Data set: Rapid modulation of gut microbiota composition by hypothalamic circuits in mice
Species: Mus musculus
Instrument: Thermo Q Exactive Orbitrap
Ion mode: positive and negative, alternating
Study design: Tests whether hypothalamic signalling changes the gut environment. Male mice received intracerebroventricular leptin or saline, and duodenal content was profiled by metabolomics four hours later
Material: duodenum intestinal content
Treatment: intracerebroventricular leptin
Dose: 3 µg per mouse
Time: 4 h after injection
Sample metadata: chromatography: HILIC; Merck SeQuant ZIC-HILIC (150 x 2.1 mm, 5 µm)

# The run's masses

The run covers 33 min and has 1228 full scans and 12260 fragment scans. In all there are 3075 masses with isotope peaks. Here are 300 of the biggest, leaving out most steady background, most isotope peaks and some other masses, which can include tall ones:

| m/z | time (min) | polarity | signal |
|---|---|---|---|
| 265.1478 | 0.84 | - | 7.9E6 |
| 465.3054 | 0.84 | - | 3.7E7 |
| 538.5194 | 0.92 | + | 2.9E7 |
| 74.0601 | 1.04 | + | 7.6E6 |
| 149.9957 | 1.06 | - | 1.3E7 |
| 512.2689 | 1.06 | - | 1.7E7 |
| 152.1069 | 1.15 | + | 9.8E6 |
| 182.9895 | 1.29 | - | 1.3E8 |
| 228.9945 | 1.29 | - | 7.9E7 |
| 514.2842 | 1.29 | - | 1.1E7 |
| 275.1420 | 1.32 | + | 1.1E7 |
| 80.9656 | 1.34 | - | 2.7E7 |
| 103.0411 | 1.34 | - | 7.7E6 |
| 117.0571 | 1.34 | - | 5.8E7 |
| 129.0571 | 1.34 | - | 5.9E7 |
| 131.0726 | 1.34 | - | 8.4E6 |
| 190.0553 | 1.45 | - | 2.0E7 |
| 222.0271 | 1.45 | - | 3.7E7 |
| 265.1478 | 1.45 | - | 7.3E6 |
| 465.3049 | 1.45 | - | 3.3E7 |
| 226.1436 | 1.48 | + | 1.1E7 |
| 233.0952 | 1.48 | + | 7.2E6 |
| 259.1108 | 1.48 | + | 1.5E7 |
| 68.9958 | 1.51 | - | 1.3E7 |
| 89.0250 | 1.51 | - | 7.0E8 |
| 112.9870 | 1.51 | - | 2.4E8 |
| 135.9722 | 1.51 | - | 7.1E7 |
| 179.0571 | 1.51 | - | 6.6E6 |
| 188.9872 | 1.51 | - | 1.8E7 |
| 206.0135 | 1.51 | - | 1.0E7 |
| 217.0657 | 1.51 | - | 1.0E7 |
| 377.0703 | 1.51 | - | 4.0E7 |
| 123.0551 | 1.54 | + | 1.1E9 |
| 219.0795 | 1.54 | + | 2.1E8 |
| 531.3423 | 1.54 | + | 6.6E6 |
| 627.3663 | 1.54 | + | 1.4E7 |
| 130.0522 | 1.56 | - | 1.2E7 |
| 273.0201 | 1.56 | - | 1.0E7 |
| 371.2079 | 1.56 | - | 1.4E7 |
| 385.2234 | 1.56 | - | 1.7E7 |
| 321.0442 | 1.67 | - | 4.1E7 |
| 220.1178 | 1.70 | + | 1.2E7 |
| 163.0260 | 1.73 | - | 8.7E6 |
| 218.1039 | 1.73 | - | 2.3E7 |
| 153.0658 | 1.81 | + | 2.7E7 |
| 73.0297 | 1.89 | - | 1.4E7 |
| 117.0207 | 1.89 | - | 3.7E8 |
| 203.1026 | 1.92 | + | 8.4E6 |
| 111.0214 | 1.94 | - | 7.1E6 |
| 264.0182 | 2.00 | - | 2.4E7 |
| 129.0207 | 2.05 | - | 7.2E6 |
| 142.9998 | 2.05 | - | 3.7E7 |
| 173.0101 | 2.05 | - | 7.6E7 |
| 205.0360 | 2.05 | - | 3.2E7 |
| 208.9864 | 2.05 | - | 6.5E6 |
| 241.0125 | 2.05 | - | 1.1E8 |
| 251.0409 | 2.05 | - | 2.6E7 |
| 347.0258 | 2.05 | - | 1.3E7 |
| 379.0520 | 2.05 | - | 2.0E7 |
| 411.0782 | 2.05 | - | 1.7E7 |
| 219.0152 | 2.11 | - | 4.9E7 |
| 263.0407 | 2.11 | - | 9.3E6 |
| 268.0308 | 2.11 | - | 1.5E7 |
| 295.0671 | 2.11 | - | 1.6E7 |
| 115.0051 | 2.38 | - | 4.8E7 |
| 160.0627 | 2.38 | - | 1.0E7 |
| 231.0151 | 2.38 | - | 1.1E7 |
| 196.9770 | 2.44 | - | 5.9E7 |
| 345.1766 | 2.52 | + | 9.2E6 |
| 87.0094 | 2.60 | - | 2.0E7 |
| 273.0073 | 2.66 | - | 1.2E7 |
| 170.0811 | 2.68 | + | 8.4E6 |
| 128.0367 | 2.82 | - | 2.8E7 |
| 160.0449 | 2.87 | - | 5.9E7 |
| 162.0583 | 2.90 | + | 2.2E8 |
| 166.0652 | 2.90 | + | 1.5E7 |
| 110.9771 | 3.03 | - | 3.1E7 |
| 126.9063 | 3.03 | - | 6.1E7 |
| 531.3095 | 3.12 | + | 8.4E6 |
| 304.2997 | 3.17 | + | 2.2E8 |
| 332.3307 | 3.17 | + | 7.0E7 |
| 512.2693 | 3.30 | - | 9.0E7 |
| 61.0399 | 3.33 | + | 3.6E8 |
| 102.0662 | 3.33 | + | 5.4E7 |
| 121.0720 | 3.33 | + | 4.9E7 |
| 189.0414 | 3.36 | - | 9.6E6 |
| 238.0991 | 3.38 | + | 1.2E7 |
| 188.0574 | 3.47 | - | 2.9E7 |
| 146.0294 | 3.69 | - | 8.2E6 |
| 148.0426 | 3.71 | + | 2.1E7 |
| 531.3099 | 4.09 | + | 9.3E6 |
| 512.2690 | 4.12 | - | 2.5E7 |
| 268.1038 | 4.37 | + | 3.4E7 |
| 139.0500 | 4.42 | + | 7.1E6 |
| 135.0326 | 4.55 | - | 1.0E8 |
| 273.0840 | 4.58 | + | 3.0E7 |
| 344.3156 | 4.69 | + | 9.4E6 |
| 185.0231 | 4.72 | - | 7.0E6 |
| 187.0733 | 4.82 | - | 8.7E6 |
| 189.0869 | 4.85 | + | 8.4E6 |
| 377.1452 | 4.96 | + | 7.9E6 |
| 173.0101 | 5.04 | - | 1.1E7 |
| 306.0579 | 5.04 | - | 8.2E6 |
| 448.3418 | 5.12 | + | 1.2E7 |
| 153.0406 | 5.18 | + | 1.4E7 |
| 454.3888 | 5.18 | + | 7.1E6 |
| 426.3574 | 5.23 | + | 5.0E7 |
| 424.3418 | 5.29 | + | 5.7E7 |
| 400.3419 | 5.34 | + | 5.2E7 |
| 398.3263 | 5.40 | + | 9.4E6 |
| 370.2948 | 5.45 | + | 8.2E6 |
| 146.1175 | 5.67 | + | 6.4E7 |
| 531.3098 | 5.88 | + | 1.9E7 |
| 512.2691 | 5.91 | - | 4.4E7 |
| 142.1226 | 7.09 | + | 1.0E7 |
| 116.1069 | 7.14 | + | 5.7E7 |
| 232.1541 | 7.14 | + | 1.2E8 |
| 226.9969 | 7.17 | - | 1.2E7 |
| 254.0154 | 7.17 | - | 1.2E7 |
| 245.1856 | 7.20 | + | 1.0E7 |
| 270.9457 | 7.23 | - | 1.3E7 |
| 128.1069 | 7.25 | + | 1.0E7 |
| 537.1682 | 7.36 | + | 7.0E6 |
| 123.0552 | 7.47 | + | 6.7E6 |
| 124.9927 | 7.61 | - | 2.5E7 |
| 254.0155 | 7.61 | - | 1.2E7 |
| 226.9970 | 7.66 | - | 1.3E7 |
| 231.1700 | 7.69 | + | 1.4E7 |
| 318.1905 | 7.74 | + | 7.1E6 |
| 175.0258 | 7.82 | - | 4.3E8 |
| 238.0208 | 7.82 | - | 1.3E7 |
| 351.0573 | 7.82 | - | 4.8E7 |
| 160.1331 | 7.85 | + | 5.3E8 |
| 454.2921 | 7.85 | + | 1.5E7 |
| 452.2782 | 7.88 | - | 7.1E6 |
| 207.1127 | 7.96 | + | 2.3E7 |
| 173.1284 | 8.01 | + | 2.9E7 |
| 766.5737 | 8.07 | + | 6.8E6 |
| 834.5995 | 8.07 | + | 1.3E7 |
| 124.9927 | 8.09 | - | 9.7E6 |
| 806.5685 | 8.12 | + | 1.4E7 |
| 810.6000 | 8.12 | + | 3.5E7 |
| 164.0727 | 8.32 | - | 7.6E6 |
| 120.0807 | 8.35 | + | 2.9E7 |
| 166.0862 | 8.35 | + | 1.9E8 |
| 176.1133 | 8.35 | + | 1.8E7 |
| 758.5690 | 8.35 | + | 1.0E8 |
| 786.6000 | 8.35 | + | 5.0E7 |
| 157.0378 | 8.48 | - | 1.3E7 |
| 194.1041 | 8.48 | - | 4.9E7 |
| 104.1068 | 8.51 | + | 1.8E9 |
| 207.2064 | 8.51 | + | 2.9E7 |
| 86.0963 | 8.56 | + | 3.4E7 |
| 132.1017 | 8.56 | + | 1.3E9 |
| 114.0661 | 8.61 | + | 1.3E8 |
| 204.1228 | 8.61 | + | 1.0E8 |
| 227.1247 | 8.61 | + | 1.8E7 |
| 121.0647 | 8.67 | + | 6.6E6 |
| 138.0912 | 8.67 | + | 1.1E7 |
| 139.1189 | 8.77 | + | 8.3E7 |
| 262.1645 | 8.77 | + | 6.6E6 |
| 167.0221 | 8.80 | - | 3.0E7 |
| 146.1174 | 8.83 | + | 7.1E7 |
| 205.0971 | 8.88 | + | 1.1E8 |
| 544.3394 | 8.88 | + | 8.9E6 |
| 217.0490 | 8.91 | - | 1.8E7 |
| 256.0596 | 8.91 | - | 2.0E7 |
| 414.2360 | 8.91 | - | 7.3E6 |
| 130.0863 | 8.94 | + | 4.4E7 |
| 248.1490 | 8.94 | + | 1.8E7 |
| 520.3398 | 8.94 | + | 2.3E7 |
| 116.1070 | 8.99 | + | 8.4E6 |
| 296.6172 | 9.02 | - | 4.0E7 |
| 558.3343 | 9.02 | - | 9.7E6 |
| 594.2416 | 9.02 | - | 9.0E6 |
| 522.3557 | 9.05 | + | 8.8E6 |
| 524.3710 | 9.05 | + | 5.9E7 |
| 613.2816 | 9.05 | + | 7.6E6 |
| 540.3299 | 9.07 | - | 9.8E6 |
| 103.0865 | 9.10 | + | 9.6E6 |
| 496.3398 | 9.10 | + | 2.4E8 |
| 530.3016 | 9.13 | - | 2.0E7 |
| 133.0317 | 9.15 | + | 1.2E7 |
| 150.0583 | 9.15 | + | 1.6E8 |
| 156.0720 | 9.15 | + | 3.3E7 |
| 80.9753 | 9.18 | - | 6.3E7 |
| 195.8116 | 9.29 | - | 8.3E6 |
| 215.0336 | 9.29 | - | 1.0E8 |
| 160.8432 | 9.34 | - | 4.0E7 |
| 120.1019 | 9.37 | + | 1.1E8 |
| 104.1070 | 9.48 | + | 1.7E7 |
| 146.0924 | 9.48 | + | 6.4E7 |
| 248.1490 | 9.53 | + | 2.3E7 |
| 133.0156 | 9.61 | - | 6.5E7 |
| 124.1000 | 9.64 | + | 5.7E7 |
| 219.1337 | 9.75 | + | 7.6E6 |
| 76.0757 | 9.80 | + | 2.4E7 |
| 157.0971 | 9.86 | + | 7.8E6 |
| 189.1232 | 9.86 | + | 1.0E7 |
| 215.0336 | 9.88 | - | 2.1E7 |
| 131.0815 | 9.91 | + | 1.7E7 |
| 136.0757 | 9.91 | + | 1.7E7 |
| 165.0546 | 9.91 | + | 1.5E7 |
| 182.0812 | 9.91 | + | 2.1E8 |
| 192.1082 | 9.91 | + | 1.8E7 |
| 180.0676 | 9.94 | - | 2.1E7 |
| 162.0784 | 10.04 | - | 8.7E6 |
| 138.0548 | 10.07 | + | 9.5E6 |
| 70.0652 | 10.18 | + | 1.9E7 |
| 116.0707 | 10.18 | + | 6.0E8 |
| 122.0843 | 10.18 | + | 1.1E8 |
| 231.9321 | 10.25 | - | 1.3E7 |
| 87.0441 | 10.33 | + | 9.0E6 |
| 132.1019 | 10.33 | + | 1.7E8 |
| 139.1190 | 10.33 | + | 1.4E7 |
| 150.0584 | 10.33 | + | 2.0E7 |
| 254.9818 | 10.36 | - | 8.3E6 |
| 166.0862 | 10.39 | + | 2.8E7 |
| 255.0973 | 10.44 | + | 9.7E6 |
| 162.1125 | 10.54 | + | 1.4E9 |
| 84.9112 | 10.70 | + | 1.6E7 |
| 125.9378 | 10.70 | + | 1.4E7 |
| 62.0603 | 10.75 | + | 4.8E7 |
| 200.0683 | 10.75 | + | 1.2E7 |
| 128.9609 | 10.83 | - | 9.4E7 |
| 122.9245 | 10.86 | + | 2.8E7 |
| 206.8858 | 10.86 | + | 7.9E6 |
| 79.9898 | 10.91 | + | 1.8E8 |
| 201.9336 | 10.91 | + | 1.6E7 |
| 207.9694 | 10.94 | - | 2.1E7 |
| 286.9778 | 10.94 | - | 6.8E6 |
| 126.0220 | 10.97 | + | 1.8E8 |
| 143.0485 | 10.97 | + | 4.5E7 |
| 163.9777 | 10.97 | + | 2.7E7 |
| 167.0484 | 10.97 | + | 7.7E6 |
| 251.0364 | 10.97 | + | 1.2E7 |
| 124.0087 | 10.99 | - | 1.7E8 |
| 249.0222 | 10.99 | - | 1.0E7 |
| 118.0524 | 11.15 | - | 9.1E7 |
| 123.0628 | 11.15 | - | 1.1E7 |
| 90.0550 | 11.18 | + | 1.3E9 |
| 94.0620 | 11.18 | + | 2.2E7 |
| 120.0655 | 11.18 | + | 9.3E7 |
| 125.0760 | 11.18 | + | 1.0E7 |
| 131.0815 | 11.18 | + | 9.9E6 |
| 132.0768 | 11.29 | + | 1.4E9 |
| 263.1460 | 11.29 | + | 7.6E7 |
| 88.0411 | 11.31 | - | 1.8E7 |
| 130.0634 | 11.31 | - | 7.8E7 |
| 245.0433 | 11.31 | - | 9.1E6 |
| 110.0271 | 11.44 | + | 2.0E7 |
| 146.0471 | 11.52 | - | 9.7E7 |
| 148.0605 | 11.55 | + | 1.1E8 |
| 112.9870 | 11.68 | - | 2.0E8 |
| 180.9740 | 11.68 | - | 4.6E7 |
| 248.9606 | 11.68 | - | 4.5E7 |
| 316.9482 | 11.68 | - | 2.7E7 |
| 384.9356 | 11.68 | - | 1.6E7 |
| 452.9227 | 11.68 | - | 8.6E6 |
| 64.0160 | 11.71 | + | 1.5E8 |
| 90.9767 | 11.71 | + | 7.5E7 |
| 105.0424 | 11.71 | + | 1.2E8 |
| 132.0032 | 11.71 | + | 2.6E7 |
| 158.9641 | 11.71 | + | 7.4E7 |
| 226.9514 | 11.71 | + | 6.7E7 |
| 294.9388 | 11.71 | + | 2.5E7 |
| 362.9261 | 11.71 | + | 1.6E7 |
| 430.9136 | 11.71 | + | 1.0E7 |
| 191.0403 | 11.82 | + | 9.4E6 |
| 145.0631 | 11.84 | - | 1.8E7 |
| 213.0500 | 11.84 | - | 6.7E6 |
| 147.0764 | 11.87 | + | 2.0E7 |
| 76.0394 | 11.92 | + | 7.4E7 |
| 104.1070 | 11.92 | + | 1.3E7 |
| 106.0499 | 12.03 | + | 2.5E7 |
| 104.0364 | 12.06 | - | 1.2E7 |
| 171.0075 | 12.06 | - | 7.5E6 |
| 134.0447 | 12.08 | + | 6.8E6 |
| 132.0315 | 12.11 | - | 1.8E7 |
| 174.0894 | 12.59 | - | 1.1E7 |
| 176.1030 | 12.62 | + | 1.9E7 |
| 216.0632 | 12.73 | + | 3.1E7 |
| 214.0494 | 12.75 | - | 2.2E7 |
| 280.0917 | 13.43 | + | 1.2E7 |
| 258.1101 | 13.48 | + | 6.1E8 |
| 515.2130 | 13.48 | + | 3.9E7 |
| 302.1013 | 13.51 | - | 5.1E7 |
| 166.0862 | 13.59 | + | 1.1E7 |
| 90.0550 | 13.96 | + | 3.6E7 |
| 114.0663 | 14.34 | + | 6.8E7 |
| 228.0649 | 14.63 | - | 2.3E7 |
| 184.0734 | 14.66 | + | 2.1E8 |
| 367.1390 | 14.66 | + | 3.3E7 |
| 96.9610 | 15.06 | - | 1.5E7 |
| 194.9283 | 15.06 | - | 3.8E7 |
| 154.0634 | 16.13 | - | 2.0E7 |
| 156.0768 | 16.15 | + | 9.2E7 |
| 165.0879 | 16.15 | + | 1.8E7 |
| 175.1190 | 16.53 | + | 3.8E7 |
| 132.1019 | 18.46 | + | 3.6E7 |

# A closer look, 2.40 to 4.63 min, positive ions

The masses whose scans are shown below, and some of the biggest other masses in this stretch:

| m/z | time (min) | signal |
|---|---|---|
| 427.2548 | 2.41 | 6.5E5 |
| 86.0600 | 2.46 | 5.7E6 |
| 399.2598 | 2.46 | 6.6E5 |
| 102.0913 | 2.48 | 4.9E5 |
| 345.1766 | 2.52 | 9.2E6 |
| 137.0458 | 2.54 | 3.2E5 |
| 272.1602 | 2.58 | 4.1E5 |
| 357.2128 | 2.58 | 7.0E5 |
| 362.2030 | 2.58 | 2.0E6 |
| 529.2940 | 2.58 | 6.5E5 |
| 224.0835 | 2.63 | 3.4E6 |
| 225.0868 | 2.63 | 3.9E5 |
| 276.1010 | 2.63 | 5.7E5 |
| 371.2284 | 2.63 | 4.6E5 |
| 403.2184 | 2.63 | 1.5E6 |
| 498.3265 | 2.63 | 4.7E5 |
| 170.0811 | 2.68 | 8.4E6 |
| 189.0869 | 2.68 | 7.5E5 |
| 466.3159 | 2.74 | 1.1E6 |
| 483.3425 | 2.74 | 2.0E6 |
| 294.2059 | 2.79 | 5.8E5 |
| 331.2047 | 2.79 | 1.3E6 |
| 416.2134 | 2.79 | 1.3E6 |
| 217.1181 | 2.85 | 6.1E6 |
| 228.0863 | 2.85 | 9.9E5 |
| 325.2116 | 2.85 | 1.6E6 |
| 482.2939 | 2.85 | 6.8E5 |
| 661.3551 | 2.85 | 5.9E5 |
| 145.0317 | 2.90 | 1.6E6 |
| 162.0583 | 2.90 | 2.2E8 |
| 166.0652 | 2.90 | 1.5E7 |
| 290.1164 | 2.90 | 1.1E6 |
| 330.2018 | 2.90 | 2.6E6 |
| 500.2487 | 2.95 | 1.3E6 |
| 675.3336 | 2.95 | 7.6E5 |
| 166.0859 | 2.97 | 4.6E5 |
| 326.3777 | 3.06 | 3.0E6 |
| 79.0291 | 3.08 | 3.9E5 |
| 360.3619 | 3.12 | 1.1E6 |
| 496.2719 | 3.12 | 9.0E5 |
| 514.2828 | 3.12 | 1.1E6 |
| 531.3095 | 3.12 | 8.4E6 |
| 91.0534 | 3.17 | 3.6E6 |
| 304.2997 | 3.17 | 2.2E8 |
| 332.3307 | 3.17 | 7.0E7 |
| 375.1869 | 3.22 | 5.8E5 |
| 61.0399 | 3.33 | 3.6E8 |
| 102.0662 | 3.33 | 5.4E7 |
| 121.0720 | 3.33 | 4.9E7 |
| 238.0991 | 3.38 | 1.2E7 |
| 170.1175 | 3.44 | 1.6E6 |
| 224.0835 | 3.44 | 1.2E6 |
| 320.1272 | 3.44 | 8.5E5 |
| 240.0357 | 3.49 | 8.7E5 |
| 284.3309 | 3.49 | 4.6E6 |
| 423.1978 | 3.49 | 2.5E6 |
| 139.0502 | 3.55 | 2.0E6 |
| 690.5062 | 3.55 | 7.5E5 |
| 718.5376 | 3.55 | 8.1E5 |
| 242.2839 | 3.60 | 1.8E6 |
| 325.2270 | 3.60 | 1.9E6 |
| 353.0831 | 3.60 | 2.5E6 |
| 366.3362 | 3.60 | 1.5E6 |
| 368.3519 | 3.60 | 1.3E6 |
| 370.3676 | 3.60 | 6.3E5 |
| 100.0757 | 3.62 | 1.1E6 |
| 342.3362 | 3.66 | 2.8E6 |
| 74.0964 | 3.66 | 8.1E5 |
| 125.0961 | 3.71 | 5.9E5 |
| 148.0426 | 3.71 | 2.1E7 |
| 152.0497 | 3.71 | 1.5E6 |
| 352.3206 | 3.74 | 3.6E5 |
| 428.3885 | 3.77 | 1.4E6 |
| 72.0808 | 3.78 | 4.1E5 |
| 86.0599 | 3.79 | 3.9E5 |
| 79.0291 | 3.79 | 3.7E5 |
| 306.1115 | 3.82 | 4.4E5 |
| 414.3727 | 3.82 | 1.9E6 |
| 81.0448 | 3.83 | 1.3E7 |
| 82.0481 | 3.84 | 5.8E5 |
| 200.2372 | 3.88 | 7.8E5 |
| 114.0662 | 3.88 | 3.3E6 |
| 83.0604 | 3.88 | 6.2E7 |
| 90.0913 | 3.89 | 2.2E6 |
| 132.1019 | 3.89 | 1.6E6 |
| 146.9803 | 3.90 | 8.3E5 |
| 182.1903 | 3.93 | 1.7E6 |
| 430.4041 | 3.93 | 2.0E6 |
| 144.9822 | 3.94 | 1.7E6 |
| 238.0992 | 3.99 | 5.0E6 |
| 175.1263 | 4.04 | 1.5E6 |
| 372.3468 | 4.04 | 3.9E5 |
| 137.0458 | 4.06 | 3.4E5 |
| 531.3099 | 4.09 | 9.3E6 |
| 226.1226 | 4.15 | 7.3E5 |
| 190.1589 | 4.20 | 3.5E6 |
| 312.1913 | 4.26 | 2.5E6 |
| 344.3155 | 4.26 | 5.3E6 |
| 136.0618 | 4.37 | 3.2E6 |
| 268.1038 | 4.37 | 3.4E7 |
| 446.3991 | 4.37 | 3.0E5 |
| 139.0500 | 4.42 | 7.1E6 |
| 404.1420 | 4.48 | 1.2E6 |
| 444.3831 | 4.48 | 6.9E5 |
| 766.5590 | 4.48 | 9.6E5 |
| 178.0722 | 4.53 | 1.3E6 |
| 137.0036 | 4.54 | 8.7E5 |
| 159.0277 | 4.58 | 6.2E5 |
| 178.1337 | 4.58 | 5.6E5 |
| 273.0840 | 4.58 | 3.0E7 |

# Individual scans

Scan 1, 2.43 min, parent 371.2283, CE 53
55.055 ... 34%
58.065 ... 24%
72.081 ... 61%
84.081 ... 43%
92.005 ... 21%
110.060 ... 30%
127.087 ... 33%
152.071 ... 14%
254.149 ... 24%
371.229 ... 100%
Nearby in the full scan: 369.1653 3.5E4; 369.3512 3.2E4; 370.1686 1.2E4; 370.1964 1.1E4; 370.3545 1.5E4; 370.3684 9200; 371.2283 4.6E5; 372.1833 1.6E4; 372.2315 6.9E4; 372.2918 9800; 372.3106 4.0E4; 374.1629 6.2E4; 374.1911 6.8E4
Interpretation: Fragments with one fitting formula: 152.071 C8H10NO2+, 127.087 C6H11N2O+, 110.060 C6H8NO+, 84.081 C5H10N+, 72.081 C4H10N+, 58.065 C3H8N+, 55.055 C4H7+. Tentative formulas, best first: C17H31N4O5+ 0.21. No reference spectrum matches.

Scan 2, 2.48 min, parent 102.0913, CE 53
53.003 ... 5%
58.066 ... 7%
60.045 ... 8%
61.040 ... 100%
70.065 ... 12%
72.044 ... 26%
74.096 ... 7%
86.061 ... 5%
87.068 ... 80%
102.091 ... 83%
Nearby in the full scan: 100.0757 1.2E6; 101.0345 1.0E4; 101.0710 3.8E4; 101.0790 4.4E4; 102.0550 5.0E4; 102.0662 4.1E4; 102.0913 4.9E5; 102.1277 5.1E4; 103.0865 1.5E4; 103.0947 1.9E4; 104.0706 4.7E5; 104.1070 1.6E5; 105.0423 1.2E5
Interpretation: Ion formula C5H12NO+; adduct and structure open.
Assigned peaks: 102.091 C5H12NO+ (precursor); 86.061 C4H8NO+; 74.096 C4H12N+; 72.044 C3H6NO+; 70.065 C4H8N+; 60.045 C2H6NO+; 58.066 C3H8N+

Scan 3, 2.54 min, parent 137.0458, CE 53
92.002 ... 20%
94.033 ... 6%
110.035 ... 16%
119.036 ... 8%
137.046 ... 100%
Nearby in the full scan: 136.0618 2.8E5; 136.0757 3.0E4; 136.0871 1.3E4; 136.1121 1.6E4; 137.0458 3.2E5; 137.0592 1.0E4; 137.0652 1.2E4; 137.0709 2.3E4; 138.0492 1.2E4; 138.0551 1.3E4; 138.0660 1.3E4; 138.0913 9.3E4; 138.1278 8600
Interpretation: Best ion formula, uncertain: C5H5N4O+.

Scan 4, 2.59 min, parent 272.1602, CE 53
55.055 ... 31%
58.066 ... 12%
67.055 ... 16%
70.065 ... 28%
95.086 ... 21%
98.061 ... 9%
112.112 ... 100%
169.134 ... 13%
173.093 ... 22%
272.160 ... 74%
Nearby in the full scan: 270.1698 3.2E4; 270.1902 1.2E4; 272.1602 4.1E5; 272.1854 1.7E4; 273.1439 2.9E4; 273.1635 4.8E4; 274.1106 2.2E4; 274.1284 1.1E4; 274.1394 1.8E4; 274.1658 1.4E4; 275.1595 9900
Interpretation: Best ion formula, uncertain: C12H22N3O4+. This scan alone may not settle the call.
Assigned peaks: 272.160 C12H22N3O4+ (precursor); 173.093 C7H13N2O3+; 169.134 C9H17N2O+; 112.112 C7H14N+; 98.061 C5H8NO+; 95.086 C7H11+; 70.065 C4H8N+; 67.055 C5H7+; 58.066 C3H8N+; 55.055 C4H7+

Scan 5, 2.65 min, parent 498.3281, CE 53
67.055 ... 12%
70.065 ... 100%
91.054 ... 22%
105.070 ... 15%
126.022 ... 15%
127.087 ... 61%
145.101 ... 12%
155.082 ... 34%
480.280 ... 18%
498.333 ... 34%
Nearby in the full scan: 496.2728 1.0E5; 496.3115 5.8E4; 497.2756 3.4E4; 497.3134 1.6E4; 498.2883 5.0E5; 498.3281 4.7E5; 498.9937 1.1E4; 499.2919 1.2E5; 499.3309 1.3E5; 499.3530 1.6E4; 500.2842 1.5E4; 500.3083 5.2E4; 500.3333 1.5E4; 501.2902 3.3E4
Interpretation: Fragments with one fitting formula: 155.082 C7H11N2O2+, 145.101 C11H13+, 127.087 C6H11N2O+, 105.070 C8H9+, 91.054 C7H7+, 70.065 C4H8N+, 67.055 C5H7+. Formula: undetermined. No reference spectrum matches. The spectrum may be mixed.

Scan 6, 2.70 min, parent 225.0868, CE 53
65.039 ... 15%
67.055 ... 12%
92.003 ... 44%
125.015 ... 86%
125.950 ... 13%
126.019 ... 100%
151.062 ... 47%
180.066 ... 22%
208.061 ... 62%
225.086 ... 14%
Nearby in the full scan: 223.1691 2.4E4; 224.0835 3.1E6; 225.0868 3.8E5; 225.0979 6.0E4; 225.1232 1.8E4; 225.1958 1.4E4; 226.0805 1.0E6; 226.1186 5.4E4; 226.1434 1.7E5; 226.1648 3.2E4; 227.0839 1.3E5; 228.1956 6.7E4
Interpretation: Best ion formula, uncertain: C10H13N2O4+.
Assigned peaks: 225.086 C10H13N2O4+ (precursor); 208.061 C10H10NO4+; 180.066 C9H10NO3+; 126.019 C5H4NO3+; 67.055 C5H7+; 65.039 C5H5+

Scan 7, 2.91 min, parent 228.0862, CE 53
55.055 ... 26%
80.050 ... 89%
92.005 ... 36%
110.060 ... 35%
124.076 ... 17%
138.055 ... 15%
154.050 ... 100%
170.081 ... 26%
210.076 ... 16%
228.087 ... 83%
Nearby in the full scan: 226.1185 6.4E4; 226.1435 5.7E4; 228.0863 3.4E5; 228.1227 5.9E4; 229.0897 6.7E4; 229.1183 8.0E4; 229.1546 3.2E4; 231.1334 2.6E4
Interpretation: Mass differences fit H2O to 210.076. Fragments with one fitting formula: 170.081 C8H12NO3+, 154.050 C7H8NO3+, 138.055 C7H8NO2+, 124.076 C7H10NO+, 110.060 C6H8NO+, 80.050 C5H6N+, 55.055 C4H7+. Formula: undetermined. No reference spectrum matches.

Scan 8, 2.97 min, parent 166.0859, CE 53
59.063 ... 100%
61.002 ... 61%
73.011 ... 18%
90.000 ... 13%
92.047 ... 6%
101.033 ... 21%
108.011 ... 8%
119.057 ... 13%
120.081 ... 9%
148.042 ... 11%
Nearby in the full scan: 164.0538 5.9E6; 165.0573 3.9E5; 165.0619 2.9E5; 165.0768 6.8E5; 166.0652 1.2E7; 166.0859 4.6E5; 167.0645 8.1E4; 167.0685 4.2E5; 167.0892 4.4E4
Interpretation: Best ion formula, uncertain: C9H12NO2+. Some main peaks are unassigned, so the spectrum may be mixed. The spectrum may be mixed.

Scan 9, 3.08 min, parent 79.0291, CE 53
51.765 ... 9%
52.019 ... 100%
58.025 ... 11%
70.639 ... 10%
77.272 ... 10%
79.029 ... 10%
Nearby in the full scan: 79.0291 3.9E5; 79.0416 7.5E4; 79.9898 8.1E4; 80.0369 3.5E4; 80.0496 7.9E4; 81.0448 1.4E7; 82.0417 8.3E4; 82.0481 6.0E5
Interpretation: C4H3N2+; most likely C4H2N2 as [M+H]+. No structure assigned. This scan alone may not settle the call.
Assigned peaks: 79.029 C4H3N2+ (precursor); 52.019 C3H2N+

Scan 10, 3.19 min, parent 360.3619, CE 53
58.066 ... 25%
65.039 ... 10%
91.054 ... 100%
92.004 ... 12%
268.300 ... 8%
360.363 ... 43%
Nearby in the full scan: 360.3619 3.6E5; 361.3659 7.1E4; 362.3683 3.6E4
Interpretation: [M]+ of C25H46N; a weak lead is Cetalkonium, CCCCCCCCCCCCCCCC[N+](C)(C)Cc1ccccc1 or something close to it. Class: Benzene and substituted derivatives.
Assigned peaks: 360.363 C25H46N+ (precursor); 268.300 C18H38N+; 91.054 C7H7+; 65.039 C5H5+; 58.066 C3H8N+

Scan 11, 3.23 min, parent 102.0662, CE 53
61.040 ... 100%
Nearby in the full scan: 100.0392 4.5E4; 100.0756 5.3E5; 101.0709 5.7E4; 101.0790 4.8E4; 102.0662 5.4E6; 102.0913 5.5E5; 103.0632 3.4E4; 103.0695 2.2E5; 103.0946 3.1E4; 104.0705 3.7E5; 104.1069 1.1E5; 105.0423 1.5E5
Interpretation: Ion formula C3H8N3O+; adduct and structure open. This scan alone may not settle the call.

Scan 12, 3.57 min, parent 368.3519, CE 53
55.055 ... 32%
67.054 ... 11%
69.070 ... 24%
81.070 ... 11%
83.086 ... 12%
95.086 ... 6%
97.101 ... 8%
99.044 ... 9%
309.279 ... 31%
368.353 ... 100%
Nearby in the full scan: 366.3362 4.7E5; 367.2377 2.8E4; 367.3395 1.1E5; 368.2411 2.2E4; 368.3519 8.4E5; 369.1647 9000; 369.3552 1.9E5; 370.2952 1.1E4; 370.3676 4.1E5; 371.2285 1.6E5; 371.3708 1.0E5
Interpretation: Tentatively the lipid FA 18:1 ester of choline (C23H46NO2, [M]+).
Assigned peaks: 368.353 C23H46NO2+ (precursor); 309.279 C20H37O2+; 99.044 C5H7O2+; 97.101 C7H13+; 95.086 C7H11+; 83.086 C6H11+; 81.070 C6H9+; 69.070 C5H9+; 67.054 C5H7+; 55.055 C4H7+

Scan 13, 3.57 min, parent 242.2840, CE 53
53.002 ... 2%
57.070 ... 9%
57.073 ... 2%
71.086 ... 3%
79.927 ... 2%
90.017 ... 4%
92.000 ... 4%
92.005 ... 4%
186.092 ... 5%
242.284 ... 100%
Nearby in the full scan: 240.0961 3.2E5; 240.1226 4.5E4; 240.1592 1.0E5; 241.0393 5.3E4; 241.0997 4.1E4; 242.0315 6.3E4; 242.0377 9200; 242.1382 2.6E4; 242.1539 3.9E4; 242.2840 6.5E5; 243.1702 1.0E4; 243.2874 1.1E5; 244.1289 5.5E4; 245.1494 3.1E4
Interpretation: Ion formula C16H36N+; adduct and structure open.

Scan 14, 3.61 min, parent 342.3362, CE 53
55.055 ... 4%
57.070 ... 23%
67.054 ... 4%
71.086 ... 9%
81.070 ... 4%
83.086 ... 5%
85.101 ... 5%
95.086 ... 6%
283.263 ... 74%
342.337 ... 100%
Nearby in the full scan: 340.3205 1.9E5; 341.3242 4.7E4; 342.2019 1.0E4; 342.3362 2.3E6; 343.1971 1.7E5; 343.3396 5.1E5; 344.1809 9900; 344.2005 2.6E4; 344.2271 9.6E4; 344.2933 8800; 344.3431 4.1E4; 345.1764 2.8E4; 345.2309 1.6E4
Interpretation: Likely hexadecanoylcholine, CCCCCCCCCCCCCCCC(=O)OCC[N+](C)(C)C or a close isomer (C21H44NO2, [M]+). Class: Organonitrogen compounds.
Assigned peaks: 342.337 C21H44NO2+ (precursor); 283.263 C18H35O2+; 95.086 C7H11+; 85.101 C6H13+; 83.086 C6H11+; 81.070 C6H9+; 71.086 C5H11+; 67.054 C5H7+; 57.070 C4H9+; 55.055 C4H7+

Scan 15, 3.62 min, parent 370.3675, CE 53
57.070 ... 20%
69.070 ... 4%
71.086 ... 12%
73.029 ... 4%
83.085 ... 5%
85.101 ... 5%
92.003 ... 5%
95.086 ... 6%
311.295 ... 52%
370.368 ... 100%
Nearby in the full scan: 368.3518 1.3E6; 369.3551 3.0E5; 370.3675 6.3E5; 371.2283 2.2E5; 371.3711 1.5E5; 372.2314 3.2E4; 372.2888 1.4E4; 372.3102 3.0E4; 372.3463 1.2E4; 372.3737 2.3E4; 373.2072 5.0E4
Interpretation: Likely Choline stearate, CCCCCCCCCCCCCCCCCC(=O)OCC[N+](C)(C)C or a close isomer (C23H48NO2, [M]+). Class: Organonitrogen compounds.
Assigned peaks: 370.368 C23H48NO2+ (precursor); 311.295 C20H39O2+; 95.086 C7H11+; 85.101 C6H13+; 83.085 C6H11+; 73.029 C3H5O2+; 71.086 C5H11+; 69.070 C5H9+; 57.070 C4H9+

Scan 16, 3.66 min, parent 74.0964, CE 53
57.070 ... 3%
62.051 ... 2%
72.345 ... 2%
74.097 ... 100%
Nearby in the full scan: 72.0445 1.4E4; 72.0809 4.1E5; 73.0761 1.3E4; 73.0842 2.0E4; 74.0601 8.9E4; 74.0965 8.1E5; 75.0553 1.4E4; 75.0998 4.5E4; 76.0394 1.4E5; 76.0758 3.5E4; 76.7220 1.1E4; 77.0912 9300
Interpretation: Ion formula C4H12N+; adduct and structure open. This scan alone may not settle the call.

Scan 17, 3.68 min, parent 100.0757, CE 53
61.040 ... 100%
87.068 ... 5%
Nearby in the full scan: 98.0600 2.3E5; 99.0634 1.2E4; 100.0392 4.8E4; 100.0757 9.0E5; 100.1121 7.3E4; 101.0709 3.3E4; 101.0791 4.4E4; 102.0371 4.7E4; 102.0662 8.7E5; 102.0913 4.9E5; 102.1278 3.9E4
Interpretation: Ion formula C5H10NO+; adduct and structure open. Some main peaks are unassigned, so the spectrum may be mixed.

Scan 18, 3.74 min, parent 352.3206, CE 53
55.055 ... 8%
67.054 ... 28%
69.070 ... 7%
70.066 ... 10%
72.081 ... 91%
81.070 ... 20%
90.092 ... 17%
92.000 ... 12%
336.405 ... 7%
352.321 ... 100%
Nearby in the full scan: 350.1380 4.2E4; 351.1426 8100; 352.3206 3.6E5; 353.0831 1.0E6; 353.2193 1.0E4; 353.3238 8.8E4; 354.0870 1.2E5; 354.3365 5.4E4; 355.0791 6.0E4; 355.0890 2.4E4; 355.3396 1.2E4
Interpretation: [M+H]+ of C22H41NO2; a weak lead is 2-(dimethylamino)ethyl (9Z,12Z)-octadeca-9,12-dienoate, CCCCCC=CCC=CCCCCCCCC(=O)OCCN(C)C or something close to it. Class: Fatty Acyls.
Assigned peaks: 352.321 C22H42NO2+ (precursor); 90.092 C4H12NO+; 81.070 C6H9+; 72.081 C4H10N+; 70.066 C4H8N+; 69.070 C5H9+; 67.054 C5H7+; 55.055 C4H7+

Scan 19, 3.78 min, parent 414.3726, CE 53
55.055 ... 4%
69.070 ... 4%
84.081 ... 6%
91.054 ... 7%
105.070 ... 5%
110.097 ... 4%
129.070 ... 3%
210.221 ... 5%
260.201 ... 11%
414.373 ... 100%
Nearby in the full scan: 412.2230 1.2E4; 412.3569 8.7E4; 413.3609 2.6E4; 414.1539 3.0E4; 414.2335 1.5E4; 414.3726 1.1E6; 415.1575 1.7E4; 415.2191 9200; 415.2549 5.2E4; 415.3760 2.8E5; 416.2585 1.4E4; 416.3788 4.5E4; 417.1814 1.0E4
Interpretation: Best ion formula, uncertain: C28H48NO+. This scan alone may not settle the call.
Assigned peaks: 414.373 C28H48NO+ (precursor); 260.201 C17H26NO+; 210.221 C14H28N+; 129.070 C10H9+; 110.097 C7H12N+; 105.070 C8H9+; 91.054 C7H7+; 84.081 C5H10N+; 69.070 C5H9+; 55.055 C4H7+

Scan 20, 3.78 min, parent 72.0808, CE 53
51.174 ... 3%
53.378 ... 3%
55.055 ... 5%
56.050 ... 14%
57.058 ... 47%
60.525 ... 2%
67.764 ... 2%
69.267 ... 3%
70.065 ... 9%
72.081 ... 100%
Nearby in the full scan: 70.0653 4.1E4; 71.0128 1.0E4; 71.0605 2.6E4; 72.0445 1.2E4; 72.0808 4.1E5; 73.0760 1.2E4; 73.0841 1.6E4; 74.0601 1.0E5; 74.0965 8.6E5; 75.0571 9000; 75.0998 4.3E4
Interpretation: Ion formula C4H10N+; adduct and structure open. May be an in-source fragment.
Assigned peaks: 72.081 C4H10N+ (precursor); 56.050 C3H6N+; 55.055 C4H7+

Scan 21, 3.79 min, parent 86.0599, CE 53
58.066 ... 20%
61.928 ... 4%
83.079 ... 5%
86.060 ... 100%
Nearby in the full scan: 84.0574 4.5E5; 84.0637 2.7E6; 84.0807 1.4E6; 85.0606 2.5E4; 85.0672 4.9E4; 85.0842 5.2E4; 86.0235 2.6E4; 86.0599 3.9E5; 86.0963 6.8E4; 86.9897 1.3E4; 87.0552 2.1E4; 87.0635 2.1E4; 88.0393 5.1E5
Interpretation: Best ion formula, uncertain: C4H8NO+.
Structure candidates for C4H7NO [M+H]+, most likely first: 1,3-dimethylaziridin-2-one, CC1C(=O)N1C: 0.24; 3-ethylaziridin-2-one, CCC1NC1=O: 0.05; something else: 0.71
Assigned peaks: 86.060 C4H8NO+ (precursor); 58.066 C3H8N+

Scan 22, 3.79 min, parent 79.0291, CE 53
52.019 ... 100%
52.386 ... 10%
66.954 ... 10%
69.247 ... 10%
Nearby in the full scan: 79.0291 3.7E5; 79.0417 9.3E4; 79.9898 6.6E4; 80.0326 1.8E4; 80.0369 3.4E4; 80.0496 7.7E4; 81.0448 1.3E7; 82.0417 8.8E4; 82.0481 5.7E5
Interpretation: C4H3N2+; most likely C4H2N2 as [M+H]+. No structure assigned. This scan alone may not settle the call.
Assigned peaks: 52.019 C3H2N+

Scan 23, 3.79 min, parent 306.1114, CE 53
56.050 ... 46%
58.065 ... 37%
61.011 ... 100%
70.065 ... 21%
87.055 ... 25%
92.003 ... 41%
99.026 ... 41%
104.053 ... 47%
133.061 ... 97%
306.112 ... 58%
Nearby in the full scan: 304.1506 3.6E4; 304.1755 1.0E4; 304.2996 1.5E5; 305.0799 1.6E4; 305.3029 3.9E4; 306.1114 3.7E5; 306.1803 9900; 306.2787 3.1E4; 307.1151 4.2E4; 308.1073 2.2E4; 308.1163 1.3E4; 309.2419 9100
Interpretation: [M+H]+ of C11H19N3O5S; a weak lead is N(alpha)-acetyl-methionyl-asparagine, CSCCC(NC(C)=O)C(=O)NC(CC(N)=O)C(=O)O or something close to it. Class: Carboxylic acids and derivatives.
Assigned peaks: 306.112 C11H20N3O5S+ (precursor); 133.061 C4H9N2O3+; 104.053 C4H10NS+; 99.026 C5H7S+; 87.055 C3H7N2O+; 70.065 C4H8N+; 61.011 C2H5S+; 58.065 C3H8N+; 56.050 C3H6N+

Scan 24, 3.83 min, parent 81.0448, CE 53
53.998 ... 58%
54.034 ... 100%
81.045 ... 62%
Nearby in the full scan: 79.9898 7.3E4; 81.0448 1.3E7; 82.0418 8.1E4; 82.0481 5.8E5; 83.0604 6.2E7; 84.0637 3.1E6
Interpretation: C4H5N2+; most likely C4H4N2 as [M+H]+. No structure assigned.
Assigned peaks: 81.045 C4H5N2+ (precursor); 54.034 C3H4N+

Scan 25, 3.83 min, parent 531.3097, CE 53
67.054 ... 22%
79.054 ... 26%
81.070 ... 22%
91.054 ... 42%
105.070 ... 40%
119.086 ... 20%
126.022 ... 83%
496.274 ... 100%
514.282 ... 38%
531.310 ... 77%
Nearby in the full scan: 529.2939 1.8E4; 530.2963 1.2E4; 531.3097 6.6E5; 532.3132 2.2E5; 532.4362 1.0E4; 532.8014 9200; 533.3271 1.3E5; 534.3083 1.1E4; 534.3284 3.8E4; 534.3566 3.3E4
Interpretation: Best ion formula, uncertain: C26H47N2O7S+. This spectrum alone may not be enough to confirm it.
Structure candidates for C26H43NO7S [M+NH4]+, most likely first: CC(CCC(=O)NCCS(=O)(=O)O)C1CCC2C3C(=O)C(O)C4CC(O)CCC4(C)C3CCC12C (in silico): 0.10; 7-oxo-taurodeoxycholate, CC(CCC(=O)NCCS(=O)(=O)O)C1CCC2C3C(=O)CC4CC(O)CCC4(C)C3CC(O)C12C: 0.10; something else: 0.80
Assigned peaks: 531.310 C26H47N2O7S+ (precursor); 514.282 C26H44NO7S+; 496.274 C26H42NO6S+; 126.022 C2H8NO3S+; 119.086 C9H11+; 105.070 C8H9+; 91.054 C7H7+; 81.070 C6H9+; 79.054 C6H7+; 67.054 C5H7+

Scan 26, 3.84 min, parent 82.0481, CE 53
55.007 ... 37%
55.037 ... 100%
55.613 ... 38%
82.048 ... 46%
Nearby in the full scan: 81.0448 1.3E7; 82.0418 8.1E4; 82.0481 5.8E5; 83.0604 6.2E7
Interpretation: Ion formula C4H5N2+; adduct and structure open. The selected precursor is its M+1 isotope peak.

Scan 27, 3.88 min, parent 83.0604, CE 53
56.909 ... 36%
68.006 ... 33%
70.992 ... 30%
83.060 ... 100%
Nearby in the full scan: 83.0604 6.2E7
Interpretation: Best ion formula, uncertain: C4H7N2+.

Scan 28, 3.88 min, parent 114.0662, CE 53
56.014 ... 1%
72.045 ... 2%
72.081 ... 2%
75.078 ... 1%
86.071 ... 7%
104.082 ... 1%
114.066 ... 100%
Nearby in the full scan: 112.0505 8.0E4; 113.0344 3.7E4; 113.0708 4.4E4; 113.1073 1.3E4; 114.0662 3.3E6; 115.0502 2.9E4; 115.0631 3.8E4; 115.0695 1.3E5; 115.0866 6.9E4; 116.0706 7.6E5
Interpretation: Ion formula C4H8N3O+; adduct and structure open.
Assigned peaks: 114.066 C4H8N3O+ (precursor); 86.071 C3H8N3+; 72.045 C3H6NO+

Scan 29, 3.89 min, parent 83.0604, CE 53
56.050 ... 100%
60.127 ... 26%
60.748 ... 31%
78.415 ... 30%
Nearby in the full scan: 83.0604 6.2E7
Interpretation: Tentatively Fomepizole, Cc1cn[nH]c1 (C4H6N2, [M+H]+). This scan alone may not settle the call.
Structure candidates for C4H6N2 [M+H]+, most likely first: Fomepizole, Cc1cn[nH]c1: 0.60; 4-methylimidazole, Cc1cnc[nH]1: 0.08; something else: 0.32
Assigned peaks: 56.050 C3H6N+

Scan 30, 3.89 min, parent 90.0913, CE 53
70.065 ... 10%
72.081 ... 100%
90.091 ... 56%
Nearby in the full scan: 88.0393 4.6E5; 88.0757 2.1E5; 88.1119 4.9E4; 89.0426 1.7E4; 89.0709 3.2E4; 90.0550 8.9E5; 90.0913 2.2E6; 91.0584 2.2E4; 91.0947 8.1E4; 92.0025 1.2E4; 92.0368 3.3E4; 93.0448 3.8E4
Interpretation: Likely Dimethylethanolamine, CN(C)CCO (C4H11NO, [M+H]+). Class: Organonitrogen compounds.
Structure candidates for C4H11NO [M+H]+, most likely first: Dimethylethanolamine, CN(C)CCO: 0.77; something else: 0.23
Assigned peaks: 90.091 C4H12NO+ (precursor); 72.081 C4H10N+

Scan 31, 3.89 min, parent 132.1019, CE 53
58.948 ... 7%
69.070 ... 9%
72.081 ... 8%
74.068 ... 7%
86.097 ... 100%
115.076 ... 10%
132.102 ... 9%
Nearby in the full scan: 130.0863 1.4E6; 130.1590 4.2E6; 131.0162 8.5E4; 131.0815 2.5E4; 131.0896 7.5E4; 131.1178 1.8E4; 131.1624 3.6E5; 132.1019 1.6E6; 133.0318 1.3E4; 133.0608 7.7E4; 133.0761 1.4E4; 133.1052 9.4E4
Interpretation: [M+H]+ of C6H13NO2; a weak lead is Leucine, CC(C)CC(N)C(=O)O or something close to it. Class: Carboxylic acids and derivatives.
Structure candidates for C6H13NO2 [M+H]+, most likely first: Leucine, CC(C)CC(N)C(=O)O: 0.28; Isoleucine, CCC(C)C(N)C(=O)O: 0.09; something else: 0.63
Assigned peaks: 132.102 C6H14NO2+ (precursor); 115.076 C6H11O2+; 86.097 C5H12N+; 72.081 C4H10N+; 69.070 C5H9+

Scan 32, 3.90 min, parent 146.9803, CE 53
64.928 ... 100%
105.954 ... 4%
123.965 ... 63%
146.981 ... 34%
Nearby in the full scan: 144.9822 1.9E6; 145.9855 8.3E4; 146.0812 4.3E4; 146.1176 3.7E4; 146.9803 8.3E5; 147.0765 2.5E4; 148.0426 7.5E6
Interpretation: Likely inorganic or metal-containing ion.

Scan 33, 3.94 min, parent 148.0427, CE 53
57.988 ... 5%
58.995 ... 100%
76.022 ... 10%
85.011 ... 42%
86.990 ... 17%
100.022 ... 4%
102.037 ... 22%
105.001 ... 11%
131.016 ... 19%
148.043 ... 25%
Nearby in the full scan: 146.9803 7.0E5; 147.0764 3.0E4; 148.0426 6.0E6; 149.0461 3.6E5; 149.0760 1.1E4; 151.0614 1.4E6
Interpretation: Likely 2-methyl-1,3-thiazolidine-4-carboxylic acid, CC1NC(C(=O)O)CS1 (C5H9NO2S, [M+H]+). Class: Carboxylic acids and derivatives.
Structure candidates for C5H9NO2S [M+H]+, most likely first: 2-methyl-1,3-thiazolidine-4-carboxylic acid, CC1NC(C(=O)O)CS1: 0.71; something else: 0.29
Assigned peaks: 148.043 C5H10NO2S+ (precursor); 131.016 C5H7O2S+; 105.001 C3H5O2S+; 102.037 C4H8NS+; 100.022 C4H6NS+; 86.990 C3H3OS+; 85.011 C4H5S+; 76.022 C2H6NS+; 58.995 C2H3S+

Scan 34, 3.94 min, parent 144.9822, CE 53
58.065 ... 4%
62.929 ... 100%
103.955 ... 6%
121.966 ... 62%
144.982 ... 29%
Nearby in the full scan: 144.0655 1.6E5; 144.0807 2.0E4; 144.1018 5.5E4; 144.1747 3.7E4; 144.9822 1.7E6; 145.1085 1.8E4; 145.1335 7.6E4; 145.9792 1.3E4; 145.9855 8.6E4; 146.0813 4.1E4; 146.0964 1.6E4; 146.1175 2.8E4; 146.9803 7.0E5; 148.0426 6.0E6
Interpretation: Likely inorganic or metal-containing ion.

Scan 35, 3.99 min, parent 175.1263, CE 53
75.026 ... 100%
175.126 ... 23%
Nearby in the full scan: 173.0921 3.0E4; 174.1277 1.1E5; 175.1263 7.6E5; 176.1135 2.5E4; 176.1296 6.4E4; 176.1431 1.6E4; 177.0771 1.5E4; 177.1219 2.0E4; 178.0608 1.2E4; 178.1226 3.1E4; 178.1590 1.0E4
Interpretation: C8H19N2S+; most likely C8H18N2S as [M+H]+. No structure assigned.
Assigned peaks: 175.126 C8H19N2S+ (precursor); 75.026 C3H7S+

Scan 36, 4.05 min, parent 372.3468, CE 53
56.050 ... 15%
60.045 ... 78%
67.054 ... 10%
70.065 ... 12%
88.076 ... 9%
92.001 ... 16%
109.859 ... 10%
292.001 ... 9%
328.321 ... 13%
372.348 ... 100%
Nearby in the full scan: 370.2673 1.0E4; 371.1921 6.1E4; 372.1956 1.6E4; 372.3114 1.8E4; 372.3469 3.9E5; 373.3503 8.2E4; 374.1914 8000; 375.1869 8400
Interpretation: Best ion formula, uncertain: C22H46NO3+.
Assigned peaks: 372.348 C22H46NO3+ (precursor); 328.321 C20H42NO2+; 88.076 C4H10NO+; 70.065 C4H8N+; 67.054 C5H7+; 60.045 C2H6NO+; 56.050 C3H6N+

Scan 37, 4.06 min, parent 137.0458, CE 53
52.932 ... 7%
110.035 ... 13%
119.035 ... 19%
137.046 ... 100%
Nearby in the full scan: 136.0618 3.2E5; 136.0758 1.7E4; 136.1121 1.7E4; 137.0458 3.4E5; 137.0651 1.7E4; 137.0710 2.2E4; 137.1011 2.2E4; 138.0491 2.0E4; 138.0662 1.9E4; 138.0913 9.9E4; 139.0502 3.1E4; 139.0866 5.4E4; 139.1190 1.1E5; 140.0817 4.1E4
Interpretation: [M+H]+ of C5H4N4O; a weak lead is Allopurinol, Oc1ncnc2n[nH]cc12 or something close to it.
Structure candidates for C5H4N4O [M+H]+, most likely first: Allopurinol, Oc1ncnc2n[nH]cc12: 0.48; Hypoxanthine, Oc1ncnc2nc[nH]c12: 0.08; 9-hydroxypurine, On1cnc2cncnc21: 0.06; something else: 0.38
Assigned peaks: 137.046 C5H5N4O+ (precursor); 119.035 C5H3N4+; 110.035 C4H4N3O+

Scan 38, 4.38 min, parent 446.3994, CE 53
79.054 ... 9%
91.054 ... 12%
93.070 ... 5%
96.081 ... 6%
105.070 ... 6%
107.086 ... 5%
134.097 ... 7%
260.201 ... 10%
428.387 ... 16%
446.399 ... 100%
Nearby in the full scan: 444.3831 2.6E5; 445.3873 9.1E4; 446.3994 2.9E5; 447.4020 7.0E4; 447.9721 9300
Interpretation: Fragments with one fitting formula: 134.097 C9H12N+, 107.086 C8H11+, 105.070 C8H9+, 96.081 C6H10N+, 93.070 C7H9+, 91.054 C7H7+, 79.054 C6H7+. Formula: undetermined. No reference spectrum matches.

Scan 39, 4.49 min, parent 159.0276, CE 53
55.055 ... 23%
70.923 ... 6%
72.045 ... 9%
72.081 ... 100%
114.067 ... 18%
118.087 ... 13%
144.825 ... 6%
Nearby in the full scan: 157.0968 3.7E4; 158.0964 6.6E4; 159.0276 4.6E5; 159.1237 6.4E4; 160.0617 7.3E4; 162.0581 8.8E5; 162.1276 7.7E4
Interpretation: Ion formula C5H4N4NaO+; adduct and structure open. This ion alone may not settle the call. Some main peaks are unassigned, so the spectrum may be mixed.

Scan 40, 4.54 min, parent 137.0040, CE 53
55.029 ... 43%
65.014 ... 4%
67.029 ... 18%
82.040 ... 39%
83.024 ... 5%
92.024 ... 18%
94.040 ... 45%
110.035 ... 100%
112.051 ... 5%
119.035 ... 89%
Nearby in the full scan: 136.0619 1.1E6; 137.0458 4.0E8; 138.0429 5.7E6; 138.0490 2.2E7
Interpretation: Fragments with one fitting formula: 92.024 C4H2N3+. Formula: undetermined. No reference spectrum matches. The spectrum may be mixed.

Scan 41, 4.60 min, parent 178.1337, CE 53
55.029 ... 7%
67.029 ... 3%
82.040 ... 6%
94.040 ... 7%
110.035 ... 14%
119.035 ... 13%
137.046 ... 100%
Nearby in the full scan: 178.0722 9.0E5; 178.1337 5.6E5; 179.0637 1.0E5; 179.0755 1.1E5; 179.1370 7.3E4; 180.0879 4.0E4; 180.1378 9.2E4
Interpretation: Fragments with one fitting formula: 94.040 C4H4N3+, 82.040 C3H4N3+, 55.029 C2H3N2+. Formula: undetermined. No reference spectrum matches. The spectrum may be mixed.

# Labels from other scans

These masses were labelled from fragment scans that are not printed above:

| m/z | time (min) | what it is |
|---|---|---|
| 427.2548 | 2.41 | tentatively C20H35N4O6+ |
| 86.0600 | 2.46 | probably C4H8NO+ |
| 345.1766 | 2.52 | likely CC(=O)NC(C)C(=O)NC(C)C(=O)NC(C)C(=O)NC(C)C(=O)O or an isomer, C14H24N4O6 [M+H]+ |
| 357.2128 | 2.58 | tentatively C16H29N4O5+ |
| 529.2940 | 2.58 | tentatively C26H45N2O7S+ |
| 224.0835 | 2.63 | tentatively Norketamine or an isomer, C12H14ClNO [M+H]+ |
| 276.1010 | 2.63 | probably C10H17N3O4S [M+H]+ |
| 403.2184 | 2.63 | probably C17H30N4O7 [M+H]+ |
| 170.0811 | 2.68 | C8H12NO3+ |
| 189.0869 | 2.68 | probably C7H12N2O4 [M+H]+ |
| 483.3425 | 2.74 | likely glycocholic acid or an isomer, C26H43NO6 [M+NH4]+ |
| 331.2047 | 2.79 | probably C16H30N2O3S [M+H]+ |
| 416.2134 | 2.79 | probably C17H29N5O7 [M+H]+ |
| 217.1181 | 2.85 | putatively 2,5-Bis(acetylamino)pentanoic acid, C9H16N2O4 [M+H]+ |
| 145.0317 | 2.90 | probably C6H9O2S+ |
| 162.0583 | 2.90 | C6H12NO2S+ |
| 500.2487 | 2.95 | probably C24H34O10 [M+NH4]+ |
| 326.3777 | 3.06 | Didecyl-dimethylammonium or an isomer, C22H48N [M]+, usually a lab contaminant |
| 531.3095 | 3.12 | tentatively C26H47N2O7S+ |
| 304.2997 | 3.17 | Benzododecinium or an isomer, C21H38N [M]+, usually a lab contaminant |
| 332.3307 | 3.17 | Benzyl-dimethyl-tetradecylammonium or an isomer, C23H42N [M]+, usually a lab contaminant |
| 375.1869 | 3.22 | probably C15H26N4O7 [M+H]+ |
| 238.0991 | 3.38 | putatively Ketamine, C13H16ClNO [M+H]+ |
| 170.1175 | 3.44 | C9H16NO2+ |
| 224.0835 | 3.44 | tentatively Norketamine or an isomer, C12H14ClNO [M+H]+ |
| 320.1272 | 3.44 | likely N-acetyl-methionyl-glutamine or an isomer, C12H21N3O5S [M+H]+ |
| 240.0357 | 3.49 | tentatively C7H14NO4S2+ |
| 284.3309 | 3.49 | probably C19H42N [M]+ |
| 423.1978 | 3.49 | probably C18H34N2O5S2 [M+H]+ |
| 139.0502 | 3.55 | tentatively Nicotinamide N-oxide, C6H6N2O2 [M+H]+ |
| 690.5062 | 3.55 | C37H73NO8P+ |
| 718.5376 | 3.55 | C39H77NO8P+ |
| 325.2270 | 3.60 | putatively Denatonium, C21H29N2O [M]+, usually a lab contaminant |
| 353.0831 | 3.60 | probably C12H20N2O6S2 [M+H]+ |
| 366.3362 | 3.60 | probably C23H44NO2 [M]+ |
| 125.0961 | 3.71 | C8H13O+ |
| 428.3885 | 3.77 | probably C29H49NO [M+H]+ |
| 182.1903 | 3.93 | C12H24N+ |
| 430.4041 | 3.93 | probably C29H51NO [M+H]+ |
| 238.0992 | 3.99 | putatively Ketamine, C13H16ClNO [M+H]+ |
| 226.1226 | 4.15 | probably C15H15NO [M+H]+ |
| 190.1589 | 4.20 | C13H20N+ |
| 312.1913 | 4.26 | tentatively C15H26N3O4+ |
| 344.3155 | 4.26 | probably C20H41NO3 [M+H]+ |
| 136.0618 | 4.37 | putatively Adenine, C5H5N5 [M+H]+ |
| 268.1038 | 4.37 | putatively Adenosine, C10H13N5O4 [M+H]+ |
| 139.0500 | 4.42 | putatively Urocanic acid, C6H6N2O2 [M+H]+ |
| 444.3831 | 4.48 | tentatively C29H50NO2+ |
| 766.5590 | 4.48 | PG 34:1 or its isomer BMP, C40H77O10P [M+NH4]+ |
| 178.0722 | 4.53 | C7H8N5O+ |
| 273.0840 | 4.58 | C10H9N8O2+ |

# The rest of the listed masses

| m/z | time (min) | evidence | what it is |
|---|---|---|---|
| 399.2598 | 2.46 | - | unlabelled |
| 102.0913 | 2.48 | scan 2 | C5H12NO+ |
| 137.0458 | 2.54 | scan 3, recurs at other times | tentatively C5H5N4O+ (perhaps background, or a peak's tail) |
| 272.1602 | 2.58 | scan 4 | tentatively C12H22N3O4+ |
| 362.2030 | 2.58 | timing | probably [M+NH4]+ of the molecule that gives 345.1766 (C14H24N4O6) |
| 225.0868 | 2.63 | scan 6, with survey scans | probably an isotope peak of 224.0835, and not the ion that its scan alone suggests |
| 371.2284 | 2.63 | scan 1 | unlabelled |
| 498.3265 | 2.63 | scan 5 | unlabelled |
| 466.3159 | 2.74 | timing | probably [M+H]+ of the molecule that gives 483.3425 (likely glycocholic acid or an isomer) |
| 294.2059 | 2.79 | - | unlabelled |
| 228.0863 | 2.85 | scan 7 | unlabelled |
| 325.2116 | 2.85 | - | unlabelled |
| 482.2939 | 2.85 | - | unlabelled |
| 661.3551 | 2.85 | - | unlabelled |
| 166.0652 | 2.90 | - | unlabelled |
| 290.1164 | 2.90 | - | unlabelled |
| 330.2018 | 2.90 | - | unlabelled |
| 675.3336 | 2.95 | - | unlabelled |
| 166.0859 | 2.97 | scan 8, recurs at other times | tentatively C9H12NO2+ (the spectrum may be mixed) (perhaps background, or a peak's tail) |
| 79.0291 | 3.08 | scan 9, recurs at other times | probably C4H2N2 [M+H]+ (perhaps background, or a peak's tail) |
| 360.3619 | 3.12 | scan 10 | tentatively Cetalkonium or an isomer, C25H46N [M]+, usually a lab contaminant |
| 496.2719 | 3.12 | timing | probably [M+H-H2O]+ of the molecule that gives 531.3095 (tentatively C26H43NO7S) |
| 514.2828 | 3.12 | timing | probably [M+H]+ of the molecule that gives 531.3095 (tentatively C26H43NO7S) |
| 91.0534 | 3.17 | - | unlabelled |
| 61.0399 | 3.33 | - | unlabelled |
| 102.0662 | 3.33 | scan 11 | probably C3H8N3O+ |
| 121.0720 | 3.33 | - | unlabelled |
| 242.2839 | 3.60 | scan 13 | probably C16H36N+ |
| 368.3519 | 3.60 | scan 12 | tentatively FA 18:1 ester of choline, C23H46NO2 [M]+ |
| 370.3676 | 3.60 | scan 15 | likely Choline stearate or an isomer, C23H48NO2 [M]+ |
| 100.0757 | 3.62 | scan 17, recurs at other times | probably C5H10NO+ (the spectrum may be mixed) (perhaps background, or a peak's tail) |
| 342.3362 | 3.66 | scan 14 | likely hexadecanoylcholine or an isomer, C21H44NO2 [M]+ |
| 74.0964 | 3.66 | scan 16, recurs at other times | probably C4H12N+ (perhaps background, or a peak's tail) |
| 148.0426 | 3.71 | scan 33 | likely 2-methyl-1,3-thiazolidine-4-carboxylic acid, C5H9NO2S [M+H]+ |
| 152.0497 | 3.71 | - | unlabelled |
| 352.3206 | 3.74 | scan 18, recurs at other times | tentatively 2-(dimethylamino)ethyl (9Z,12Z)-octadeca-9,12-dienoate or an isomer, C22H41NO2 [M+H]+ (perhaps background, or a peak's tail) |
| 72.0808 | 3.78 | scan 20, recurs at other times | C4H10N+ (perhaps background, or a peak's tail) |
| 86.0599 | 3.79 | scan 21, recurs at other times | tentatively C4H8NO+ (perhaps background, or a peak's tail) |
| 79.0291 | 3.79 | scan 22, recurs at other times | probably C4H2N2 [M+H]+ (perhaps background, or a peak's tail) |
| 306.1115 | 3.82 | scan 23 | tentatively N(alpha)-acetyl-methionyl-asparagine or an isomer, C11H19N3O5S [M+H]+ |
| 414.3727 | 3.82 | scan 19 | tentatively C28H48NO+ |
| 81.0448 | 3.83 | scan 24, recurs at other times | probably C4H4N2 [M+H]+ (perhaps background, or a peak's tail) |
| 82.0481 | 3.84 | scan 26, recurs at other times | perhaps an isotope peak of C4H5N2+ (perhaps background, or a peak's tail) |
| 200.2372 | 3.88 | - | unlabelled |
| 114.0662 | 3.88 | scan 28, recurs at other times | C4H8N3O+ (perhaps background, or a peak's tail) |
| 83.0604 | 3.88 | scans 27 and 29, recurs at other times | tentatively Fomepizole, C4H6N2 [M+H]+ (perhaps background, or a peak's tail) |
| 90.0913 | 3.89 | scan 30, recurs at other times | likely Dimethylethanolamine, C4H11NO [M+H]+ (perhaps background, or a peak's tail) |
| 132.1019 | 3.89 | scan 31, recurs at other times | tentatively Leucine or an isomer, C6H13NO2 [M+H]+ (perhaps background, or a peak's tail) |
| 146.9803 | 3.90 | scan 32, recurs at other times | probably an inorganic or metal-containing ion (perhaps background, or a peak's tail) |
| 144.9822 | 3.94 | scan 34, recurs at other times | probably an inorganic or metal-containing ion (perhaps background, or a peak's tail) |
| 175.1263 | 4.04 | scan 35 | probably C8H18N2S [M+H]+ |
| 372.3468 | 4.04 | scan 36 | tentatively C22H46NO3+ |
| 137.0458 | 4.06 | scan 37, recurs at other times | tentatively Allopurinol or an isomer, C5H4N4O [M+H]+ (perhaps background, or a peak's tail) |
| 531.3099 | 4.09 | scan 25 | tentatively C26H47N2O7S+ |
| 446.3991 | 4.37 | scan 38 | unlabelled |
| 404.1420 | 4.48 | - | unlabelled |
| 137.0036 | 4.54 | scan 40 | unlabelled |
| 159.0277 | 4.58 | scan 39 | probably C5H4N4NaO+ (the spectrum may be mixed) |
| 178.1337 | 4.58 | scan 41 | unlabelled |

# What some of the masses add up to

- At 2.52 min, 2 masses probably come from one molecule, likely CC(=O)NC(C)C(=O)NC(C)C(=O)NC(C)C(=O)NC(C)C(=O)O or an isomer (C14H24N4O6): 345.1766 [M+H]+ and 362.2030 [M+NH4]+.
- At 2.74 min, 2 masses probably come from one molecule, likely glycocholic acid or an isomer (C26H43NO6): 483.3425 [M+NH4]+ and 466.3159 [M+H]+.
- At 3.12 min, 3 masses probably come from one molecule, C26H43NO7S: 531.3095 [M+NH4]+, 514.2828 [M+H]+ and 496.2719 [M+H-H2O]+.